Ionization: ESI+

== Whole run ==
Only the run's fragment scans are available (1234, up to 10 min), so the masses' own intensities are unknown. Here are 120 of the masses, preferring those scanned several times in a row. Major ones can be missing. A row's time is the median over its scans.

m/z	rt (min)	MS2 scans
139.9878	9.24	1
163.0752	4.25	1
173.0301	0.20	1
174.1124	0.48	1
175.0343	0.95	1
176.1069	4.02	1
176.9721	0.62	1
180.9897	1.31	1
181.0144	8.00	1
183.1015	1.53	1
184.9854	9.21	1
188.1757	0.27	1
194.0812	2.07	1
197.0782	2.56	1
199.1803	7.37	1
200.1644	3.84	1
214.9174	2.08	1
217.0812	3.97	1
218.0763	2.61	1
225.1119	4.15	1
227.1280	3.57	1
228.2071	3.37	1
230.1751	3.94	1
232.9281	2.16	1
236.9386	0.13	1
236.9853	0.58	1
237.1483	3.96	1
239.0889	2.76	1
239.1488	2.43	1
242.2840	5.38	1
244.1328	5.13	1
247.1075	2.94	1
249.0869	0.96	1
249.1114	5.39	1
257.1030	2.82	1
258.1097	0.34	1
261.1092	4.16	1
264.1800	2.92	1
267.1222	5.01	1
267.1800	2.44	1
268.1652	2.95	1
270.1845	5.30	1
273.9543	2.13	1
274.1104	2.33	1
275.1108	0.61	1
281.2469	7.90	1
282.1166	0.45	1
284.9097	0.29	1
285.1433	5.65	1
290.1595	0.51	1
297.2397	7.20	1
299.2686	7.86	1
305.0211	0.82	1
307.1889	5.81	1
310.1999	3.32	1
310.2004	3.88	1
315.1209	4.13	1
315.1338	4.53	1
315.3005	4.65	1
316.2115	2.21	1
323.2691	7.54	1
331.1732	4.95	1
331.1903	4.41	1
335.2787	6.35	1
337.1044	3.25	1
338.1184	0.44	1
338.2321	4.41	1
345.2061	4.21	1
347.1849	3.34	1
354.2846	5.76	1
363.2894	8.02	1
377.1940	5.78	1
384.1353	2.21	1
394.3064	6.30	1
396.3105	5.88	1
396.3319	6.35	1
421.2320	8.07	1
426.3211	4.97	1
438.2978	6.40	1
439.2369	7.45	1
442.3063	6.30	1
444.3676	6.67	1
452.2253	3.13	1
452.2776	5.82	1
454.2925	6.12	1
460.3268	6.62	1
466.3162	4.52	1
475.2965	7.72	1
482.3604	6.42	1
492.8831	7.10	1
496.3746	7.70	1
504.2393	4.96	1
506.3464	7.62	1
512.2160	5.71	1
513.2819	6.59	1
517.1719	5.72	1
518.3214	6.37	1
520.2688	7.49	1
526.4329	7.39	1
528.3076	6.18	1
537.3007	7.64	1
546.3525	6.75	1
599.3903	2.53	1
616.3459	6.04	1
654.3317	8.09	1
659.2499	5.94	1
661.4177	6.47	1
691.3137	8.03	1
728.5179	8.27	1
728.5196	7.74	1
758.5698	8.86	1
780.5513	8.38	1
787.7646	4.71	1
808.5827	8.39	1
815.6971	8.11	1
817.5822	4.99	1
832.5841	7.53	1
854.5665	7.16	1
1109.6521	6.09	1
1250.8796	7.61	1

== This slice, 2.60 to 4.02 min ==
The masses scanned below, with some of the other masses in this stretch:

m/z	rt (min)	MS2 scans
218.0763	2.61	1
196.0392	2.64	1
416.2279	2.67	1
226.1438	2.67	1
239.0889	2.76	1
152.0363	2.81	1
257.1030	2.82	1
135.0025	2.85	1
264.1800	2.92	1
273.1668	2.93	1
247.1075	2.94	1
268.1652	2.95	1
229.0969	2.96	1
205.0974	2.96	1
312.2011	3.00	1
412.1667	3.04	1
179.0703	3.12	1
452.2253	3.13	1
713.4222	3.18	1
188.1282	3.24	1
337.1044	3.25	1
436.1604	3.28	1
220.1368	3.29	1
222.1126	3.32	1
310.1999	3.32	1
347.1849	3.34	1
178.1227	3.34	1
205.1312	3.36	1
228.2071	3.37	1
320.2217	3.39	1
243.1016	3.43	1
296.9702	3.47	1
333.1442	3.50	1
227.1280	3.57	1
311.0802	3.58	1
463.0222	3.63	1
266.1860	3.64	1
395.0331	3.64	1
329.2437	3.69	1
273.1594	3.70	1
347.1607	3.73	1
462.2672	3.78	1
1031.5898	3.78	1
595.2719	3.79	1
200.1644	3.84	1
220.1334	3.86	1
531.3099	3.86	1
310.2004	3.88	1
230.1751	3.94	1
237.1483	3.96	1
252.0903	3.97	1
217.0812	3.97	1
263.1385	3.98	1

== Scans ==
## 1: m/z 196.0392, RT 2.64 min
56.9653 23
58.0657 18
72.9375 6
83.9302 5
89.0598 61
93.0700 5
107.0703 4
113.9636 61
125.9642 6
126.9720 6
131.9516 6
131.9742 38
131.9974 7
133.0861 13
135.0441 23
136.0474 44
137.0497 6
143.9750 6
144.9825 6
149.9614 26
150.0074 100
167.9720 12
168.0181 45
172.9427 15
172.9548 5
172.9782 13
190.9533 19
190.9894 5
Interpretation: Reads as inorganic or metal-containing ion. Estimated probability 0.80.

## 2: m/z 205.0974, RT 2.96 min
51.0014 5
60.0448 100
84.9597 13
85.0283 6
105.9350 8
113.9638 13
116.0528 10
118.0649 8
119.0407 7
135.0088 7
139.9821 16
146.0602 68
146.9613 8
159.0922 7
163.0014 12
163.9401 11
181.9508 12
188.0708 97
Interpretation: [M+H]+ of C11H12N2O2; best candidate, uncertain: Tryptophan, NC(Cc1c[nH]c2ccccc12)C(=O)O. Estimated probability 0.61. Class: Indoles and derivatives.
Annotated peaks:
- 60.0448 C2H6NO+ (loss of C9H7NO)
- 85.0283 C4H5O2+ (loss of C7H8N2)
- 118.0649 C8H8N+ (loss of C3H5NO2)
- 146.0602 C9H8NO+ (loss of C2H5NO)
- 159.0922 C10H11N2+ (loss of CH2O2)
- 188.0708 C11H10NO2+ (loss of NH3)
Possible structures for C11H12N2O2 [M+H]+ (probability):
- Tryptophan, NC(Cc1c[nH]c2ccccc12)C(=O)O: 0.61
- 2-(1H-indol-3-ylmethylamino)acetic acid, O=C(O)CNCc1c[nH]c2ccccc12: 0.03
- other: 0.36

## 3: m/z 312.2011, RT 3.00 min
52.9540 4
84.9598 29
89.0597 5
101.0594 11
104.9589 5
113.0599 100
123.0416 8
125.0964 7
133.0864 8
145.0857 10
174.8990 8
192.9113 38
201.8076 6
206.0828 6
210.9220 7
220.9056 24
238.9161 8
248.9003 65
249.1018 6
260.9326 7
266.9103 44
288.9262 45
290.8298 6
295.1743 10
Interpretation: Low-mass fragments fit 133.0864 C6H13O3+, 125.0964 C8H13O+, 113.0599 C6H9O2+, 101.0594 C5H9O2+, 89.0597 C4H9O2+.

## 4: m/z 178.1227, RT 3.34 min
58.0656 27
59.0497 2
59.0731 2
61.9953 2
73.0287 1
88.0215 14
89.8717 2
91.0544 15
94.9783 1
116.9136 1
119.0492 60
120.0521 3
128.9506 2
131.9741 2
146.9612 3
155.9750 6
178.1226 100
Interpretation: The ion is C11H16NO+. Estimated probability 1.00.
Annotated peaks:
- 58.0656 C3H8N+ (loss of C8H8O)
- 91.0544 C7H7+ (loss of C4H9NO)
- 119.0492 C8H7O+ (loss of C3H9N)
- 178.1226 C11H16NO+ (precursor)
Possible structures for C11H16NO [M]+ (probability):
- (3-formylphenyl)methyl-trimethylazanium, C[N+](C)(C)Cc1cccc(C=O)c1: 0.34
- (2-formylphenyl)methyl-trimethylazanium, C[N+](C)(C)Cc1ccccc1C=O: 0.27
- trimethyl(phenacyl)azanium, C[N+](C)(C)CC(=O)c1ccccc1: 0.16
- (4-formylphenyl)methyl-trimethylazanium, C[N+](C)(C)Cc1ccc(C=O)cc1: 0.04
- other: 0.19

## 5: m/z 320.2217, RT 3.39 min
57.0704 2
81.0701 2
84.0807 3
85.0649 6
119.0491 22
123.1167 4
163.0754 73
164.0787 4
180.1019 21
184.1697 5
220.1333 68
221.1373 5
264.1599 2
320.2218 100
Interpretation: Likely formula C19H29NO3 ([M+H]+, ion C19H30NO3+). Estimated probability 0.99. Class: Benzene and substituted derivatives.
Annotated peaks:
- 85.0649 C5H9O+
- 119.0491 C8H7O+
- 123.1167 C9H15+ (loss of C10H15NO3)
- 163.0754 C10H11O2+ (loss of C9H19NO)
- 180.1019 C10H14NO2+ (loss of C9H16O)
- 184.1697 C11H22NO+ (loss of C8H8O2)
- 220.1333 C13H18NO2+ (loss of C6H12O)
- 320.2218 C19H30NO3+ (precursor)
Possible structures for C19H29NO3 [M+H]+ (probability):
- Cc1ccc(C(=O)OCCN2C(C)(C)CC(O)CC2(C)C)cc1 (in silico): 0.15
- other: 0.85

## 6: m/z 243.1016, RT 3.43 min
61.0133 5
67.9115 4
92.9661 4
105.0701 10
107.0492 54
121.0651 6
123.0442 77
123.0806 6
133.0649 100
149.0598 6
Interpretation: Level 2: Equol | C15H14O3 | [M+H]+ | Oc1ccc(C2COc3cc(O)ccc3C2)cc1. (Isoflavonoids).
Annotated peaks:
- 105.0701 C8H9+ (loss of C7H6O3)
- 107.0492 C7H7O+ hydroxybenzyl
- 121.0651 C8H9O+ (loss of C7H6O2)
- 123.0442 C7H7O2+ (loss of C8H8O)
- 133.0649 C9H9O+ (loss of C6H6O2)
- 149.0598 C9H9O2+ (loss of C6H6O)

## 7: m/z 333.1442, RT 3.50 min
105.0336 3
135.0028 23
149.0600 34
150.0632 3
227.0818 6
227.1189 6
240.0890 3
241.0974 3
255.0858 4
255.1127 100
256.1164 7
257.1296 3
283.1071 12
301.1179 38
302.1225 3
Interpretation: Likely formula C17H20N2O5 ([M+H]+, ion C17H21N2O5+). Estimated probability 0.82.
Annotated peaks:
- 135.0028 C2H3N2O5+ (loss of C15H18)
- 149.0600 C9H9O2+ (loss of C8H12N2O3)
- 227.0818 C13H11N2O2+ (loss of C4H10O3)
- 227.1189 C14H15N2O+ (loss of C3H6O4)
- 255.1127 C15H15N2O2+ (loss of C2H6O3)
- 283.1071 C16H15N2O3+
- 301.1179 C16H17N2O4+ (loss of CH4O)

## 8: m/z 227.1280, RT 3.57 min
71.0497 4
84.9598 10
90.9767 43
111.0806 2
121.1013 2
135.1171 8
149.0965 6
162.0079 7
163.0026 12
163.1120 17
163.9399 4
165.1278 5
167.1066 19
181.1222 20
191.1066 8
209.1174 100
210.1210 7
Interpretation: Likely formula C12H18O4 ([M+H]+, ion C12H19O4+). Estimated probability 0.97.
Annotated peaks:
- 135.1171 C10H15+ (loss of C2H4O4)
- 149.0965 C10H13O+ (loss of C2H6O3)
- 163.1120 C11H15O+ (loss of CH2O2 + H2O)
- 165.1278 C11H17O+ (loss of CH2O3)
- 167.1066 C10H15O2+ (loss of C2H4O2)
- 181.1222 C11H17O2+ (loss of CH2O2)
- 191.1066 C12H15O2+ (loss of 2 H2O)
- 209.1174 C12H17O3+ (loss of H2O)
Possible structures for C12H18O4 [M+H]+ (probability):
- CC1(CC(=O)O)CCC2C1C(=O)OC2(C)C: 0.07
- 2-butylidene-3-ethylidenehexanedioic acid, CC=C(CCC(=O)O)C(=CCCC)C(=O)O: 0.06
- other: 0.87

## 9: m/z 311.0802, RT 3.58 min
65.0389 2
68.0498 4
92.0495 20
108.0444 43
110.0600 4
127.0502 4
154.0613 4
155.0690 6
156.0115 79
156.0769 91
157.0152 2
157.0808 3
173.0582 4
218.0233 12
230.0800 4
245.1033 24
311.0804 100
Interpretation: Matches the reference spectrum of Sulfadimethoxine. Formula C12H14N4O4S, ion [M+H]+, structure c1(OC)cc(NS(=O)(=O)c2ccc(N)cc2)nc(OC)n1. Could also be Sulfadoxine (COc1ncnc(NS(=O)(=O)c2ccc(N)cc2)c1OC). Compound class: Benzenoids / Benzene and substituted derivatives.
Annotated peaks:
- 65.0389 C5H5+
- 92.0495 C6H6N+
- 108.0444 C6H6NO+
- 110.0600 C6H8NO+
- 127.0502 C5H7N2O2+ (loss of C7H8N2O2S)
- 154.0613 C6H8N3O2+ (loss of C6H7NO2S)
- 156.0115 C6H6NO2S+ (loss of C6H9N3O2)
- 156.0769 C6H10N3O2+ (loss of C6H5NO2S)
- 218.0233 C6H8N3O4S+ (loss of C6H7N)
- 245.1033 C12H13N4O2+ (loss of H2O2S)
- 311.0804 C12H15N4O4S+ (precursor)

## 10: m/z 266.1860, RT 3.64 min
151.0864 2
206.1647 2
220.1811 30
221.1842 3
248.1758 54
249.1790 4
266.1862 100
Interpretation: Likely formula C14H23N3O2 ([M+H]+, ion C14H24N3O2+). Estimated probability 0.87.
Annotated peaks:
- 220.1811 C13H22N3+ (loss of CH2O2)
- 248.1758 C14H22N3O+ (loss of H2O)
- 266.1862 C14H24N3O2+ (precursor)

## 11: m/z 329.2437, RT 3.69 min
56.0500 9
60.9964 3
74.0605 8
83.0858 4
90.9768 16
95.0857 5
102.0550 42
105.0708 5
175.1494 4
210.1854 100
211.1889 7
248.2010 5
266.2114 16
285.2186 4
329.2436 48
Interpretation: Formula candidates: C17H33N2O4+, score 0.81. Top candidate: [M+H]+ of C17H32N2O4. Under C17H33N2O4+: assigned ions: 266.2114 C16H28NO2+, 248.2010 C16H26NO+, 210.1854 C13H24NO+, 105.0708 C8H9+, 102.0550 C4H8NO2+, 95.0857 C7H11+, 74.0605 C3H8NO+, 56.0500 C3H6N+.

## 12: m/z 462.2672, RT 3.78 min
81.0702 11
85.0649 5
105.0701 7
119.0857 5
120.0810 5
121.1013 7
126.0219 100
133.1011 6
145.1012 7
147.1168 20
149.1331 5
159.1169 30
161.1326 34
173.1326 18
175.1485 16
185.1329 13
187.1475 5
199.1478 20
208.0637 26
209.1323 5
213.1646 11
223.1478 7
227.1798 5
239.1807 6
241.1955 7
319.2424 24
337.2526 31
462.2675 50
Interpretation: Level 3: related to the [M+H-2H2O]+ ion of taurohyocholic acid, CC(CCC(=O)NCCS(=O)(=O)O)C1CCC2C3C(O)C(O)C4CC(O)CCC4(C)C3CCC12C, with -H2O (-18.0106 Da). 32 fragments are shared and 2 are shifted. Ion formula C26H40NO4S+. Treat the relationship as a lead only.
Annotated peaks:
- 81.0702 C6H9+
- 85.0649 C5H9O+
- 105.0701 C8H9+
- 119.0857 C9H11+
- 121.1013 C9H13+
- 126.0219 C2H8NO3S+
- 133.1011 C10H13+
- 145.1012 C11H13+
- 147.1168 C11H15+
- 149.1331 C11H17+
- 159.1169 C12H15+
- 161.1326 C12H17+
- 173.1326 C13H17+
- 175.1485 C13H19+
- 185.1329 C14H17+
- 187.1475 C14H19+
- 199.1478 C15H19+
- 208.0637 C7H14NO4S+
- 209.1323 C16H17+
- 213.1646 C16H21+
- 223.1478 C17H19+
- 227.1798 C17H23+
- 319.2424 C24H31+
- 337.2526 C24H33O+ (loss of C2H7NO3S)
- 462.2675 C26H40NO4S+ (precursor)

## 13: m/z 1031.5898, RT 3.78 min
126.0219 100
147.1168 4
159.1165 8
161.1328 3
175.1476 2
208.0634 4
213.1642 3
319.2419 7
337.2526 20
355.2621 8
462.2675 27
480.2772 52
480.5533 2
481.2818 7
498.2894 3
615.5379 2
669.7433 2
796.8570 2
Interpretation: The ion is C52H91N2O14S2+. Estimated probability 1.00. Class: Steroids and steroid derivatives.
Annotated peaks:
- 126.0219 C2H8NO3S+
- 147.1168 C11H15+
- 159.1165 C12H15+
- 355.2621 C24H35O2+
- 462.2675 C26H40NO4S+

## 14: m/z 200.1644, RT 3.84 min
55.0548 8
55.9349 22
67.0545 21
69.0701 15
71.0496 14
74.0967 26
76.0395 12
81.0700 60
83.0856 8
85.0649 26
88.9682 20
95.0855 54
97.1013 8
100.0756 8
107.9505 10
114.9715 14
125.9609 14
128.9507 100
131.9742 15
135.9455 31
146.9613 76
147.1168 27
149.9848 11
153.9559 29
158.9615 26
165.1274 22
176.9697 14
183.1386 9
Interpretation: Tentative composition C11H22NO2+. Some main peaks are unassigned, so the spectrum may be mixed.

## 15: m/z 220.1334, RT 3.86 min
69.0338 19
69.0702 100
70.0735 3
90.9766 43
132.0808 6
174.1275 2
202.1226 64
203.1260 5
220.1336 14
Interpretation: Likely formula C13H17NO2 ([M+H]+, ion C13H18NO2+). Estimated probability 0.90.
Annotated peaks:
- 69.0338 C4H5O+ (loss of C9H13NO)
- 69.0702 C5H9+ (loss of C8H9NO2)
- 132.0808 C9H10N+ (loss of C4H8O2)
- 202.1226 C13H16NO+ (loss of H2O)
- 220.1336 C13H18NO2+ (precursor)

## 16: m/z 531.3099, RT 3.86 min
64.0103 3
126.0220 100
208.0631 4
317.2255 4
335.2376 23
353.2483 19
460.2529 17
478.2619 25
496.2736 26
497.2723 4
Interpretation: Likely formula C26H43NO7S ([M+NH4]+, ion C26H47N2O7S+). Estimated probability 0.98. Class: Steroids and steroid derivatives.
Annotated peaks:
- 126.0220 C2H8NO3S+
- 460.2529 C26H38NO4S+
- 478.2619 C26H40NO5S+ (loss of 2 H2O + NH3)
- 496.2736 C26H42NO6S+ (loss of H2O + NH3)
Possible structures for C26H43NO7S [M+NH4]+ (probability):
- CC(CCC(=O)NCCS(=O)(=O)O)C1CCC2C3C(=O)C(O)C4CC(O)CCC4(C)C3CCC12C (in silico): 0.14
- 7-oxo-taurodeoxycholate, CC(CCC(=O)NCCS(=O)(=O)O)C1CCC2C3C(=O)CC4CC(O)CCC4(C)C3CC(O)C12C: 0.14
- other: 0.72

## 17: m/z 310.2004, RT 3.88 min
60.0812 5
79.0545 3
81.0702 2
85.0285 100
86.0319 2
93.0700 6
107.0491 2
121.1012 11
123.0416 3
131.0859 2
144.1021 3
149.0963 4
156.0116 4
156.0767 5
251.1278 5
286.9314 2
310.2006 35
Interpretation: [M+H]+ of CAR 10:3, C17H27NO4 (rule-based lipid annotation).
Annotated peaks:
- 60.0812 C3H10N+
- 85.0285 C4H5O2+
- 93.0700 C7H9+
- 121.1012 C9H13+ (loss of C8H15NO4)
- 251.1278 C14H19O4+ (loss of C3H9N)
- 310.2006 C17H28NO4+ (precursor)

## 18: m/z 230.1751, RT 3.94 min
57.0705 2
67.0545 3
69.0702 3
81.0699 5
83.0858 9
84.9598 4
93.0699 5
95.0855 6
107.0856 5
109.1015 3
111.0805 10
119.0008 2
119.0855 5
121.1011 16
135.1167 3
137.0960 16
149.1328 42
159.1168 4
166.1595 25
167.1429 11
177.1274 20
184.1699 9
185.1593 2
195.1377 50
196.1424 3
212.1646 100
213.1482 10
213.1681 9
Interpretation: Likely formula C12H23NO3 ([M+H]+, ion C12H24NO3+). Estimated probability 0.95. Class: Fatty Acyls.
Annotated peaks:
- 81.0699 C6H9+ (loss of C6H15NO3)
- 83.0858 C6H11+ (loss of C6H13NO3)
- 93.0699 C7H9+
- 95.0855 C7H11+ (loss of C5H13NO3)
- 107.0856 C8H11+
- 111.0805 C7H11O+ (loss of C5H13NO2)
- 119.0855 C9H11+
- 121.1011 C9H13+
- 137.0960 C9H13O+
- 149.1328 C11H17+
- 166.1595 C11H20N+ (loss of CH2O2 + H2O)
- 167.1429 C11H19O+ (loss of CH5NO2)
- 177.1274 C12H17O+ (loss of 2 H2O + NH3)
- 184.1699 C11H22NO+ (loss of CH2O2)
- 195.1377 C12H19O2+ (loss of H2O + NH3)
- 212.1646 C12H22NO2+ (loss of H2O)
- 213.1482 C12H21O3+ (loss of NH3)
Possible structures for C12H23NO3 [M+H]+ (probability):
- 12-amino-12-oxododecanoic acid, NC(=O)CCCCCCCCCCC(=O)O (in silico): 0.21
- other: 0.79

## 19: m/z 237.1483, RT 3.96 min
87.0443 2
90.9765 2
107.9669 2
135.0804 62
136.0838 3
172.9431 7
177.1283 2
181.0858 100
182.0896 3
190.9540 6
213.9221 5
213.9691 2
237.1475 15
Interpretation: The ion is C14H21O3+. Estimated probability 1.00.
Annotated peaks:
- 135.0804 C9H11O+ (loss of C5H10O2)
- 181.0858 C10H13O3+ (loss of C4H8)
- 237.1475 C14H21O3+ (precursor)

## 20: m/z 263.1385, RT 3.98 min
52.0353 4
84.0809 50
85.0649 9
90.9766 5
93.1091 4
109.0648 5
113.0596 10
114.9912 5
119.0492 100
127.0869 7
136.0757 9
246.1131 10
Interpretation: Formula only (level 4): ion C14H19N2O3+; adduct uncertain.
Annotated peaks:
- 84.0809 C5H10N+ (loss of C9H9NO3)
- 85.0649 C5H9O+ (loss of C9H10N2O2)
- 109.0648 C7H9O+ (loss of C7H10N2O2)
- 113.0596 C6H9O2+ (loss of C8H10N2O)
- 119.0492 C8H7O+ (loss of C6H12N2O2)
- 127.0869 C6H11N2O+ (loss of C8H8O2)
- 136.0757 C8H10NO+ (loss of C6H9NO2)
- 246.1131 C14H16NO3+ (loss of NH3)

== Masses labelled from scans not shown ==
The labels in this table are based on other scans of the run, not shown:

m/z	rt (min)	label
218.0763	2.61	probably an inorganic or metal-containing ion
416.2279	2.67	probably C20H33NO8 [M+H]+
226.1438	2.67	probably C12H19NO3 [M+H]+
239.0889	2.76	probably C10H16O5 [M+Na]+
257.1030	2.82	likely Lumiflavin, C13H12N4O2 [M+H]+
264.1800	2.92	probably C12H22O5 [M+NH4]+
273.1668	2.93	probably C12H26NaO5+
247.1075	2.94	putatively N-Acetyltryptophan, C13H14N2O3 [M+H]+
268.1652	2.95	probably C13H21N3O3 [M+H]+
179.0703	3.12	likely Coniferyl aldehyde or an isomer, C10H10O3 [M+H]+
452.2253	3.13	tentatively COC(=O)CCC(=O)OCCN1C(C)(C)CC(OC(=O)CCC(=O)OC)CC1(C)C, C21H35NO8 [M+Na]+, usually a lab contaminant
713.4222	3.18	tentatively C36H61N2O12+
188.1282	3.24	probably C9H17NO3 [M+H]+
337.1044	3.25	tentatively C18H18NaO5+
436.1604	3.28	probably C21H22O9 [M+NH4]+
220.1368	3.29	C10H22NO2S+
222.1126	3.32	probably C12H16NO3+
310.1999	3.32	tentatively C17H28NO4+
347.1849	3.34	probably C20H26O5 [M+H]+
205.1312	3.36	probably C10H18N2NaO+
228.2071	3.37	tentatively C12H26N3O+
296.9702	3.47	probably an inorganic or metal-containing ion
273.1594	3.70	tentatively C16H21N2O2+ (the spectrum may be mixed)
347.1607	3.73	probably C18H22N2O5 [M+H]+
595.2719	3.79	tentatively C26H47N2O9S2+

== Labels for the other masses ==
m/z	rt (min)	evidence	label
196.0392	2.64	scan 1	probably an inorganic or metal-containing ion
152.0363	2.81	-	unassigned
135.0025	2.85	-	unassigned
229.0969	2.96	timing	probably [M+H-H2O]+ of the molecule that gives 247.1075 (putatively N-Acetyltryptophan)
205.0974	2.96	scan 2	tentatively Tryptophan, C11H12N2O2 [M+H]+
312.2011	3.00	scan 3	unassigned
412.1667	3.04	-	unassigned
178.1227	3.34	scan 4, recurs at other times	C11H16NO+ (perhaps background, or a peak's tail)
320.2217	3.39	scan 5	probably C19H29NO3 [M+H]+
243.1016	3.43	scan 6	putatively Equol, C15H14O3 [M+H]+
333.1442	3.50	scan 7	probably C17H20N2O5 [M+H]+
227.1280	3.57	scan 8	probably C12H18O4 [M+H]+
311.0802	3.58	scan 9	putatively Sulfadimethoxine or an isomer, C12H14N4O4S [M+H]+, often an added standard
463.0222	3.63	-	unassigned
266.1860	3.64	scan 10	probably C14H23N3O2 [M+H]+
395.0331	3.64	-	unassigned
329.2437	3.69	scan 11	unassigned
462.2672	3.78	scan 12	C26H40NO4S+
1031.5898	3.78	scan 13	C52H91N2O14S2+
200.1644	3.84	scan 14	tentatively C11H22NO2+ (the spectrum may be mixed)
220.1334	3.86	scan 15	probably C13H17NO2 [M+H]+
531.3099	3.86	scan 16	probably C26H43NO7S [M+NH4]+
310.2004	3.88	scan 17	CAR 10:3, C17H27NO4 [M+H]+
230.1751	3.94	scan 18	probably C12H23NO3 [M+H]+
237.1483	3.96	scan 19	C14H21O3+
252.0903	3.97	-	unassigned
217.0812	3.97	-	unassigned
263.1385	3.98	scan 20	C14H19N2O3+

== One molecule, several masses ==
- At 2.94 min, 2 masses probably come from one molecule, putatively N-Acetyltryptophan (C13H14N2O3): 247.1075 [M+H]+ and 229.0969 [M+H-H2O]+.